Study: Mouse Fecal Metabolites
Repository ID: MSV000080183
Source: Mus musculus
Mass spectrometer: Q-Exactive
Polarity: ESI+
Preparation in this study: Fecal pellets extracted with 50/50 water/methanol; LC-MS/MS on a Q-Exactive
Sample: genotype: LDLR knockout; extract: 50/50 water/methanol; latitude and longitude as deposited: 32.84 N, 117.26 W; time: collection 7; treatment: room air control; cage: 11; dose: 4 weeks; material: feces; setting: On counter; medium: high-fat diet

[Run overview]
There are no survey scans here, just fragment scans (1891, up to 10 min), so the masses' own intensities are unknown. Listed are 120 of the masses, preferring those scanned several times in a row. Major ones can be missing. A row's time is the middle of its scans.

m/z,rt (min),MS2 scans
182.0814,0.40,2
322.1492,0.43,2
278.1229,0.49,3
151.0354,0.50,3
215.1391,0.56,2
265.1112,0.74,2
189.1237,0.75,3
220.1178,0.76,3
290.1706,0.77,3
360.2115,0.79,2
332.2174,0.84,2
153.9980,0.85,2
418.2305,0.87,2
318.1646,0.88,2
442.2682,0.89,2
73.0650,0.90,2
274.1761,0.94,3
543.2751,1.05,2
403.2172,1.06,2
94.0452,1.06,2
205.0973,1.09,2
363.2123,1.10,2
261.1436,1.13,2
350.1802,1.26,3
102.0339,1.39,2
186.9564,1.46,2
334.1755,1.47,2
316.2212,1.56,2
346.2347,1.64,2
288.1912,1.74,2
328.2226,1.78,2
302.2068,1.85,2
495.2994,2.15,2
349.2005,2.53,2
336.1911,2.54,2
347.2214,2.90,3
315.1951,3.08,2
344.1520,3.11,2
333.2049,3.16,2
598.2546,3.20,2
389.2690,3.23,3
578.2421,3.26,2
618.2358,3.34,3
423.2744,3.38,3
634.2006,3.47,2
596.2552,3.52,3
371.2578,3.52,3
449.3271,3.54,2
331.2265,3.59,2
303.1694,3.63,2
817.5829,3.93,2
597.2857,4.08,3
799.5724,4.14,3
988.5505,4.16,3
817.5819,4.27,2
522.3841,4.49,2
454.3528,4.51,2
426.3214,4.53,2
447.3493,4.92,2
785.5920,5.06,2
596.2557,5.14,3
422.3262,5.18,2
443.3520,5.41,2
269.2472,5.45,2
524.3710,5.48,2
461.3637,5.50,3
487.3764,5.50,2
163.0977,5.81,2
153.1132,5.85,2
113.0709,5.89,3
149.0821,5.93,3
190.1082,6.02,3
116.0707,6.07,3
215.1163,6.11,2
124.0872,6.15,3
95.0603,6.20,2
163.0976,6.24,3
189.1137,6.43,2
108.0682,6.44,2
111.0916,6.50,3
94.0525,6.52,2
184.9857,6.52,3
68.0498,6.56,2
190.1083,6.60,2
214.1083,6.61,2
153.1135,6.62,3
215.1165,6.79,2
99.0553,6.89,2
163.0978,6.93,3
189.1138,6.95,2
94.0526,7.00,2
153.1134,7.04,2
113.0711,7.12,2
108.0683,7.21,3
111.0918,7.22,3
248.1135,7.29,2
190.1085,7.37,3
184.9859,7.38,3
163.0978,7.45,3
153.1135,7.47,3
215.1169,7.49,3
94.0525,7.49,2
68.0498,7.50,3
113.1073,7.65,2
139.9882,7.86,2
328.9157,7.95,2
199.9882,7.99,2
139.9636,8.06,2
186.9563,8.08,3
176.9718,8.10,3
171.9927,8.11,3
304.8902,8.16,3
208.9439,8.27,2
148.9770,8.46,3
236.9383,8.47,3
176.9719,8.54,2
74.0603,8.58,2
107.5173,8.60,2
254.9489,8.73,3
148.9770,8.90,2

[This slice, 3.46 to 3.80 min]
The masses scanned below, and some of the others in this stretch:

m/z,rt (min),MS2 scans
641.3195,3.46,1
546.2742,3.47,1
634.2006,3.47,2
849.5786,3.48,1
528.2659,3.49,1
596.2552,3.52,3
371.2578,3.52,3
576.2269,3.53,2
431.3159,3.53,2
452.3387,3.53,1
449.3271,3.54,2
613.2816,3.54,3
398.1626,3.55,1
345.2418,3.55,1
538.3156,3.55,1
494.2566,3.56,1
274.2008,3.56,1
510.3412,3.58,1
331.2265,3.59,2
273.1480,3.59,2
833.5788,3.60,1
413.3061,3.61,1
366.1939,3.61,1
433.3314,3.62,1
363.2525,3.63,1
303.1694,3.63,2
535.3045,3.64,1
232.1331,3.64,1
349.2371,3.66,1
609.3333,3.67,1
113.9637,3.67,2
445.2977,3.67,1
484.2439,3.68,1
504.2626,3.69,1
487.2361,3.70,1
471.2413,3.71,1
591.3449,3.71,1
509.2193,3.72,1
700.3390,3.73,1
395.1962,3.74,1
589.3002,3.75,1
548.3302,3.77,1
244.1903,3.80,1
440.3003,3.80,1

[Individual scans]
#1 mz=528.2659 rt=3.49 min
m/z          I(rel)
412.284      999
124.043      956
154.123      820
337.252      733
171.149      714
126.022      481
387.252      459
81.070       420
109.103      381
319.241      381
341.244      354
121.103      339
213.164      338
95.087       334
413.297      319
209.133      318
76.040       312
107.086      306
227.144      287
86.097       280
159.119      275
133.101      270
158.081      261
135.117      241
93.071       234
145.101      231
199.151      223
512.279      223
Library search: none. No formula scored well. Low-mass fragments fit 145.101 C11H13+, 135.117 C10H15+, 133.101 C10H13+, 107.086 C8H11+, 95.087 C7H11+, 93.071 C7H9+, 86.097 C5H12N+, 81.070 C6H9+, 76.040 C2H6NO2+. Often a marker: 86.097 (leucine or isoleucine immonium); isomers are possible.

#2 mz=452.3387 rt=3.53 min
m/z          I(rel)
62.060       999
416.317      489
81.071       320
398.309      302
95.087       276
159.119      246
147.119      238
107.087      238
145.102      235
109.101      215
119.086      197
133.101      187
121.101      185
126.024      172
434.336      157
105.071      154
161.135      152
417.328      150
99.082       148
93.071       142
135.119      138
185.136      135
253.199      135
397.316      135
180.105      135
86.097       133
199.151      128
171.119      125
Ion formula probably C26H46NO5+. Confidence 0.52.
Peaks:
416.317: C26H42NO3+
145.102: C11H13+
133.101: C10H13+
121.101: C9H13+
119.086: C9H11+
109.101: C8H13+
107.087: C8H11+
99.082: C6H11O+
95.087: C7H11+
93.071: C7H9+
86.097: C5H12N+
81.071: C6H9+
62.060: C2H8NO+

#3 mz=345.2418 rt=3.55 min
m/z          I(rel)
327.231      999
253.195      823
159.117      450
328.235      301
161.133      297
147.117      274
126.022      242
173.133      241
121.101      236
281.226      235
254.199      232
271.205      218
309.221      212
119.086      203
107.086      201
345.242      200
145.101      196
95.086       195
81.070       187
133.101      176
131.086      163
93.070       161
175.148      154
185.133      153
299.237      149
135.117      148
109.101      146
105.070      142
Ion formula C22H33O3+; adduct and structure open. Confidence 1.00.
Chance of each structure:
Dinorhyocholic acid, CC(C(=O)O)C1CCC2C3C(O)C(O)C4CC(O)CCC4(C)C3CCC12C as [M+H-2H2O]+ 0.17
CC1C(=O)OC2CC3C4CCC5CC6OC6CC5(C)C4CCC3(C)C21 as [M+H]+ 0.09
CC1C(=O)OC2CC3C4CCC5CC(O)C(O)CC5(C)C4CCC3(C)C21 as [M+H-H2O]+ 0.07
CC(C(=O)O)C1CCC2C3CC(=O)C45CC4CCC5(C)C3CCC12C as [M+H]+ 0.04
CC1C(=O)OC2CC3C4CCC5CC(=O)CCC5(C)C4CCC3(C)C21 as [M+H]+ 0.04
other 0.59
Peaks:
345.242: precursor
327.231: C22H31O2+
309.221: C22H29O+
299.237: C21H31O+
281.226: C21H29+
271.205: C19H27O+
253.195: C19H25+
185.133: C14H17+
175.148: C13H19+
173.133: C13H17+
161.133: C12H17+
159.117: C12H15+
147.117: C11H15+
145.101: C11H13+
135.117: C10H15+
133.101: C10H13+
131.086: C10H11+
121.101: C9H13+
119.086: C9H11+
109.101: C8H13+
107.086: C8H11+
105.070: C8H9+
95.086: C7H11+
93.070: C7H9+
81.070: C6H9+

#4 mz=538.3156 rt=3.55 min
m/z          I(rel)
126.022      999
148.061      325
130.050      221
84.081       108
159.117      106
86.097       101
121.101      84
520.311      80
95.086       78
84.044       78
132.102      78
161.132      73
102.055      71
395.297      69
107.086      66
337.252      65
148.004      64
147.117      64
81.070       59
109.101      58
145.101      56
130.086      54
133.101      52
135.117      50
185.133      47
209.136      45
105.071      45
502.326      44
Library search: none. Formula candidates: C29H48NO6S+ 0.19; C25H49NO9P+ 0.16. Low-mass fragments fit 161.132 C12H17+, 159.117 C12H15+, 147.117 C11H15+, 145.101 C11H13+, 133.101 C10H13+, 130.050 C5H8NO3+, 121.101 C9H13+, 109.101 C8H13+, 107.086 C8H11+, 102.055 C4H8NO2+, 95.086 C7H11+, 86.097 C5H12N+, 84.081 C5H10N+, 84.044 C4H6NO+, 81.070 C6H9+.

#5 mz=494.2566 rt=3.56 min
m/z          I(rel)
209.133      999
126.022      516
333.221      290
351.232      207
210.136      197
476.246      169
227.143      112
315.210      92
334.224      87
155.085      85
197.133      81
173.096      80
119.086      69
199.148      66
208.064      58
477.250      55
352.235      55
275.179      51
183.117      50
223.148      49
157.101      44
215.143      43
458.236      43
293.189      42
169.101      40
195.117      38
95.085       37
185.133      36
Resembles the [M+H]+ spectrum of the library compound (CC(CCC(=O)NCCS(=O)(=O)O)C1CCC2C3C=CC4CC(=O)CCC4(C)C3CC(O)C12C, m/z 496.2727); the precursor differs by -H2. That gives C26H39NO6S ([M+H]+). Likely change: two fewer hydrogens (one more ring or double bond). Treat the relationship as a lead only.
Peaks:
476.246: C26H38NO5S+
458.236: C26H36NO4S+
351.232: C24H31O2+
333.221: C24H29O+
315.210: C24H27+
227.143: C16H19O+
223.148: C17H19+
215.143: C15H19O+
209.133: C16H17+
208.064: C7H14NO4S+
199.148: C15H19+
197.133: C15H17+
195.117: C15H15+
185.133: C14H17+
183.117: C14H15+
173.096: C12H13O+
169.101: C13H13+
157.101: C12H13+
155.085: C12H11+
126.022: C2H8NO3S+
119.086: C9H11+
95.085: C7H11+

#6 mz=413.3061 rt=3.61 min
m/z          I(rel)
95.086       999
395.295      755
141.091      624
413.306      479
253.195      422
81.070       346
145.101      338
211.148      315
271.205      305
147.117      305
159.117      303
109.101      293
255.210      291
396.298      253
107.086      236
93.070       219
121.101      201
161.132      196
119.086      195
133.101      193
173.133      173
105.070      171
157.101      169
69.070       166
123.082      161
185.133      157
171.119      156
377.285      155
Ion formula C27H41O3+; adduct and structure open. Confidence 1.00. Class: Steroids and steroid derivatives.
Peaks:
413.306: precursor
395.295: C27H39O2+
377.285: C27H37O+
271.205: C19H27O+
255.210: C19H27+
253.195: C19H25+
211.148: C16H19+
185.133: C14H17+
173.133: C13H17+
161.132: C12H17+
159.117: C12H15+
157.101: C12H13+
147.117: C11H15+
145.101: C11H13+
141.091: C8H13O2+
133.101: C10H13+
121.101: C9H13+
119.086: C9H11+
109.101: C8H13+
107.086: C8H11+
105.070: C8H9+
95.086: C7H11+
93.070: C7H9+
81.070: C6H9+
69.070: C5H9+

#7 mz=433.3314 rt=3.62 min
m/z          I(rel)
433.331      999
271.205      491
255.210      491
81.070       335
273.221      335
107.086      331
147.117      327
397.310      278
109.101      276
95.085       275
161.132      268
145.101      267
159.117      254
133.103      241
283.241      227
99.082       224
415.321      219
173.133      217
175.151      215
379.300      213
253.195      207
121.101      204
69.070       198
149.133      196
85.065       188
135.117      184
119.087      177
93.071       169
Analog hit: 24-oxocholesterol (LMST01010133) | CC(C)C(=O)CCC(C)C1CCC2C3CC=C4CC(O)CCC4(C)C3CCC12C | [M+H]+ | delta +31.9898 | +O2. That gives C27H44O4 ([M+H]+). The scaffold is a hypothesis.
Peaks:
433.331: precursor
415.321: C27H43O3+
397.310: C27H41O2+
283.241: C21H31+
273.221: C19H29O+
271.205: C19H27O+
255.210: C19H27+
173.133: C13H17+
161.132: C12H17+
159.117: C12H15+
149.133: C11H17+
147.117: C11H15+
145.101: C11H13+
135.117: C10H15+
121.101: C9H13+
109.101: C8H13+
107.086: C8H11+
95.085: C7H11+
93.071: C7H9+
81.070: C6H9+
69.070: C5H9+

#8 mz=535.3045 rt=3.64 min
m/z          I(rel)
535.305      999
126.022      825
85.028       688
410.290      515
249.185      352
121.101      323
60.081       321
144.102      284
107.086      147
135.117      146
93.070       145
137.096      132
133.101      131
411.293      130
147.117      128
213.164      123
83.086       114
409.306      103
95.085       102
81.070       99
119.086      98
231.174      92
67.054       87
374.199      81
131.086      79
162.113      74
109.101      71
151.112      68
Ion C25H47N2O8S+, likely [M+H]+ of C25H46N2O8S; structure open. Confidence 0.83.
Chance of each structure for C25H46N2O8S [M+H]+:
C[N+](C)(C)CC(CC(=O)[O-])OC(=O)CCCCCCCC=CCCCCCC(=O)NCCS(=O)(=O)O (in silico) 0.18
other 0.82
Peaks:
535.305: precursor
410.290: C23H40NO5+
409.306: C23H41N2O4+
374.199: C18H32NO5S+
249.185: C16H25O2+
231.174: C16H23O+
213.164: C16H21+
162.113: C7H16NO3+
151.112: C10H15O+
147.117: C11H15+
144.102: C7H14NO2+
137.096: C9H13O+
135.117: C10H15+
133.101: C10H13+
131.086: C10H11+
126.022: C2H8NO3S+
121.101: C9H13+
119.086: C9H11+
109.101: C8H13+
107.086: C8H11+
95.085: C7H11+
93.070: C7H9+
85.028: C4H5O2+
83.086: C6H11+
81.070: C6H9+
67.054: C5H7+
60.081: C3H10N+

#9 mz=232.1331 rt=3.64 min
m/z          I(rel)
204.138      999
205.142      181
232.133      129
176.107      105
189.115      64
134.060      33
Ion formula C14H18NO2+; adduct and structure open. Confidence 1.00.
Peaks:
232.133: precursor
204.138: C13H18NO+
176.107: C11H14NO+

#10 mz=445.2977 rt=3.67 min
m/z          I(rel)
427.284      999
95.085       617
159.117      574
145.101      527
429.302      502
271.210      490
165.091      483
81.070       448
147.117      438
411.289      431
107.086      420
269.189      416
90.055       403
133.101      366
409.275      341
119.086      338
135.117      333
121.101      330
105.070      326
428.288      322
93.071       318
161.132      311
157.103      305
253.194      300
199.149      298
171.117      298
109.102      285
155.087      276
Ion formula C27H41O5+; adduct and structure open. A better scan would help confirm this. Confidence 0.98.
Chance of each structure for C27H44O7 [M+H-2H2O]+:
Ecdysterone, CC(C)(O)CCC(O)C(C)(O)C1CCC2(O)C3=CC(=O)C4CC(O)C(O)CC4(C)C3CCC12C 0.14
other 0.86
Peaks:
427.284: C27H39O4+
409.275: C27H37O3+
269.189: C19H25O+
253.194: C19H25+
199.149: C15H19+
171.117: C13H15+
165.091: C10H13O2+
161.132: C12H17+
159.117: C12H15+
147.117: C11H15+
145.101: C11H13+
135.117: C10H15+
133.101: C10H13+
121.101: C9H13+
119.086: C9H11+
109.102: C8H13+
107.086: C8H11+
105.070: C8H9+
95.085: C7H11+
93.071: C7H9+
81.070: C6H9+

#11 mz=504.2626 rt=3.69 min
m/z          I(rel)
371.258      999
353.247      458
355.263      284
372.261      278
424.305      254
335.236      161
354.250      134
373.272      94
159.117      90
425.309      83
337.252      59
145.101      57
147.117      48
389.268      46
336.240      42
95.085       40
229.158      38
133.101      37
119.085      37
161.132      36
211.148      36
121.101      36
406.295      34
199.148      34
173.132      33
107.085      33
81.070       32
Ion formula C24H42NO8S+; adduct and structure open. A better scan would help confirm this.

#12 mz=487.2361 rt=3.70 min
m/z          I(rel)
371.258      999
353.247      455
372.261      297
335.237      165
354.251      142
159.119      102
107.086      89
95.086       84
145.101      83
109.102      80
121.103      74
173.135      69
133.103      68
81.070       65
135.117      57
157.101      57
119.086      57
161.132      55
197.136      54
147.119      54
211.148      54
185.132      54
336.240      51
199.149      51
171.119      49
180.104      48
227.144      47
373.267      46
Ion formula C24H39O8S+; adduct and structure open. A better scan would help confirm this.

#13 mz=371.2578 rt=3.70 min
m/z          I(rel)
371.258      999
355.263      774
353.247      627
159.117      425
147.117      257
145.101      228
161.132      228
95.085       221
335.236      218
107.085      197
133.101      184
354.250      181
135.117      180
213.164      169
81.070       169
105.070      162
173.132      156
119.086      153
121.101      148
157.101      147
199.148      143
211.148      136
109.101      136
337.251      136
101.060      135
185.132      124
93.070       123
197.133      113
Ion formula C24H35O3+; adduct and structure open. Confidence 1.00. Class: Steroids and steroid derivatives.
Peaks:
371.258: precursor
353.247: C24H33O2+
335.236: C24H31O+
213.164: C16H21+
211.148: C16H19+
199.148: C15H19+
197.133: C15H17+
185.132: C14H17+
173.132: C13H17+
161.132: C12H17+
159.117: C12H15+
157.101: C12H13+
147.117: C11H15+
145.101: C11H13+
135.117: C10H15+
133.101: C10H13+
121.101: C9H13+
119.086: C9H11+
109.101: C8H13+
107.085: C8H11+
105.070: C8H9+
101.060: C5H9O2+
95.085: C7H11+
93.070: C7H9+
81.070: C6H9+

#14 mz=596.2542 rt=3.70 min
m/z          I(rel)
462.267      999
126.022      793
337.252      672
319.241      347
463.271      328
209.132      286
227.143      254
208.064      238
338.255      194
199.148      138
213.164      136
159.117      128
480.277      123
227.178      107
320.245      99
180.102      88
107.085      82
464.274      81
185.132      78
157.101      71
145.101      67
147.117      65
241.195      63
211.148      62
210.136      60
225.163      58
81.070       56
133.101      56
[M+H]+ of C26H45NO10S2; a weak lead is 3-Sulfocholyltaurine, CC(CCC(=O)NCCS(=O)(=O)O)C1CCC2C3C(O)CC4CC(OS(=O)(=O)O)CCC4(C)C3CC(O)C12C or something close to it. Confidence 0.52. Class: Steroids and steroid derivatives.
Chance of each structure for C26H45NO10S2 [M+H]+:
3-Sulfocholyltaurine, CC(CCC(=O)NCCS(=O)(=O)O)C1CCC2C3C(O)CC4CC(OS(=O)(=O)O)CCC4(C)C3CC(O)C12C 0.40
CC(CCC(=O)NCCS(=O)(=O)O)C1CCC2C3C(OS(=O)(=O)O)CC4CC(O)CCC4(C)C3CC(O)C12C 0.13
CC(CCC(=O)NCCS(=O)(=O)O)C1CCC2C3C(OS(=O)(=O)O)C(O)C4CC(O)CCC4(C)C3CCC12C 0.06
other 0.41
Peaks:
480.277: C22H42NO10+
462.267: C22H40NO9+
337.252: C24H33O+
319.241: C24H31+
241.195: C18H25+
227.178: C17H23+
227.143: C16H19O+
225.163: C17H21+
213.164: C16H21+
211.148: C16H19+
209.132: C16H17+
208.064: C7H14NO4S+
199.148: C15H19+
185.132: C14H17+
180.102: C10H14NO2+
159.117: C12H15+
157.101: C12H13+
147.117: C11H15+
145.101: C11H13+
133.101: C10H13+
126.022: C2H8NO3S+
107.085: C8H11+
81.070: C6H9+

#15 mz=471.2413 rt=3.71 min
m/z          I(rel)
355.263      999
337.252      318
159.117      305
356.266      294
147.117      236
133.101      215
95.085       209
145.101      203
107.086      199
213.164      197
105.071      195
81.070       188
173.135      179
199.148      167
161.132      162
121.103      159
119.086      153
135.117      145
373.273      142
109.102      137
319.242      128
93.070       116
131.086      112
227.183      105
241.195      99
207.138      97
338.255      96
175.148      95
Ion formula probably C24H39O7S+. Confidence 0.74. Class: Steroids and steroid derivatives.
Peaks:
373.273: C24H37O3+
241.195: C18H25+
227.183: C14H27S+
213.164: C16H21+
207.138: C13H19O2+
199.148: C15H19+
175.148: C13H19+
173.135: C10H21S+
161.132: C12H17+
159.117: C12H15+
147.117: C11H15+
145.101: C11H13+
135.117: C10H15+
133.101: C10H13+
131.086: C10H11+
119.086: C9H11+
109.102: C8H13+
107.086: C8H11+
105.071: C8H9+
95.085: C7H11+
93.070: C7H9+
81.070: C6H9+

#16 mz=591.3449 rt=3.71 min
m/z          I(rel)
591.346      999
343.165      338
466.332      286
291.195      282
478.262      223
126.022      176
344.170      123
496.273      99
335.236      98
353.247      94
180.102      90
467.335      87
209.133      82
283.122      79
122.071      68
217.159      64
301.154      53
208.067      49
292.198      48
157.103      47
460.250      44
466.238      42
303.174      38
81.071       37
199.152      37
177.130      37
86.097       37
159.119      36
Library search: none. No formula scored well. Low-mass fragments fit 86.097 C5H12N+, 81.071 C6H9+.

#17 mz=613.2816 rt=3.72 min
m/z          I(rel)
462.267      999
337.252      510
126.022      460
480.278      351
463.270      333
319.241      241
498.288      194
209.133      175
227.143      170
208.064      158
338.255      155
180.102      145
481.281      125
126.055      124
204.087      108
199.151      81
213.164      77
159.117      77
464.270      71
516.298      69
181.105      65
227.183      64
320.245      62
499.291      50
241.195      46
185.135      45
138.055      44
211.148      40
[M+NH4]+ of C26H45NO10S2; a weak lead is 3-Sulfocholyltaurine, CC(CCC(=O)NCCS(=O)(=O)O)C1CCC2C3C(O)CC4CC(OS(=O)(=O)O)CCC4(C)C3CC(O)C12C or something close to it. Confidence 0.52. Class: Steroids and steroid derivatives.
Chance of each structure for C26H45NO10S2 [M+NH4]+:
3-Sulfocholyltaurine, CC(CCC(=O)NCCS(=O)(=O)O)C1CCC2C3C(O)CC4CC(OS(=O)(=O)O)CCC4(C)C3CC(O)C12C 0.28
CC(CCC(=O)NCCS(=O)(=O)O)C1CCC2C3C(OS(=O)(=O)O)CC4CC(O)CCC4(C)C3CC(O)C12C 0.14
CC(CCC(=O)NCCS(=O)(=O)O)C1CCC2C3C(O)CC4CC(O)CCC4(C)C3CC(OS(=O)(=O)O)C12C (in silico) 0.03
other 0.55
Peaks:
516.298: C26H46NO7S+
462.267: C22H40NO9+
241.195: C18H25+
227.183: C14H27S+
227.143: C16H19O+
213.164: C16H21+
208.064: C7H14NO4S+
199.151: C12H23S+
185.135: C11H21S+
180.102: C10H14NO2+
159.117: C12H15+
138.055: C7H8NO2+
126.055: C6H8NO2+
126.022: C2H8NO3S+

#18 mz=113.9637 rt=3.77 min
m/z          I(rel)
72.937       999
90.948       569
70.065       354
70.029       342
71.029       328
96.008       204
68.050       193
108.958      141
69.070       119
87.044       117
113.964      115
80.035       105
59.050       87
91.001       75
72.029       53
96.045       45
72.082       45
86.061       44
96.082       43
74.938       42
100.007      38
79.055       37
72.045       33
Probably not a sample metabolite as such: iron adduct ion, FeC2H4NO+. Confidence 0.97.

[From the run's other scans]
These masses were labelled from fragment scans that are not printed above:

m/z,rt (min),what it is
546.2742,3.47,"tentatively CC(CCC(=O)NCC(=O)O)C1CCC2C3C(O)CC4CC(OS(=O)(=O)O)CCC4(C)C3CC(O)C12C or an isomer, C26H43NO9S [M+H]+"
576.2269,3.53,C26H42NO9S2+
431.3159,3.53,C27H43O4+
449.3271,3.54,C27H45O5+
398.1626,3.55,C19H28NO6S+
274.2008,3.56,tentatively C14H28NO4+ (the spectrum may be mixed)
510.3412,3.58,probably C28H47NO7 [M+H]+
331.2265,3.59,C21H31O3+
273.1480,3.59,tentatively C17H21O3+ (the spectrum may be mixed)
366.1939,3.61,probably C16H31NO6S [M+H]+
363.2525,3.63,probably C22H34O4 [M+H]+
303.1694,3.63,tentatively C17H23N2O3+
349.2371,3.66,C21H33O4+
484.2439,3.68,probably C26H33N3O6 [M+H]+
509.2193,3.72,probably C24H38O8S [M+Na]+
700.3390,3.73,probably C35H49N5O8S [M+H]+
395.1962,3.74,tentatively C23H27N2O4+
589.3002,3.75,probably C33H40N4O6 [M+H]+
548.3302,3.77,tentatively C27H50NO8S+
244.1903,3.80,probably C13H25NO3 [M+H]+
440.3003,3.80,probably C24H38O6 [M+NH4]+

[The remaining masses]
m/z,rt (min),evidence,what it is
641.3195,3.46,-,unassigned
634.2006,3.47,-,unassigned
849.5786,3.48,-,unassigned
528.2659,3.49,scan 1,unassigned
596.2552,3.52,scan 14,"tentatively 3-Sulfocholyltaurine or an isomer, C26H45NO10S2 [M+H]+"
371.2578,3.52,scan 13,C24H35O3+
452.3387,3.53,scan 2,tentatively C26H46NO5+
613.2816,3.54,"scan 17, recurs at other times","tentatively 3-Sulfocholyltaurine or an isomer, C26H45NO10S2 [M+NH4]+ (perhaps background, or a peak's tail)"
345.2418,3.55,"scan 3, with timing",probably [M+H-H2O]+ of the molecule that gives 363.2525 (C22H34O4)
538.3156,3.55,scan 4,unassigned
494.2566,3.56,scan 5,probably C26H39NO6S [M+H]+
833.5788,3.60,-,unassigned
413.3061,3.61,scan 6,C27H41O3+
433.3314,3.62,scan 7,probably C27H44O4 [M+H]+
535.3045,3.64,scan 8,probably C25H46N2O8S [M+H]+
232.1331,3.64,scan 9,C14H18NO2+
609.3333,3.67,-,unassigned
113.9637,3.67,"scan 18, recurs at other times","probably an iron adduct ion (perhaps background, or a peak's tail)"
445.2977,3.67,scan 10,probably C27H41O5+
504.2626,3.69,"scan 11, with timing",probably [M+NH4]+ of the molecule that gives 509.2193 (C24H38O8S)
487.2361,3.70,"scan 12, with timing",probably [M+H]+ of the molecule that gives 509.2193 (C24H38O8S)
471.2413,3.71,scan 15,tentatively C24H39O7S+
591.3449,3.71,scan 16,unassigned

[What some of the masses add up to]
- At 3.63 min, 2 masses probably come from one molecule, C22H34O4: 363.2525 [M+H]+ and 345.2418 [M+H-H2O]+.
- At 3.72 min, 3 masses probably come from one molecule, C24H38O8S: 509.2193 [M+Na]+, 487.2361 [M+H]+ and 504.2626 [M+NH4]+.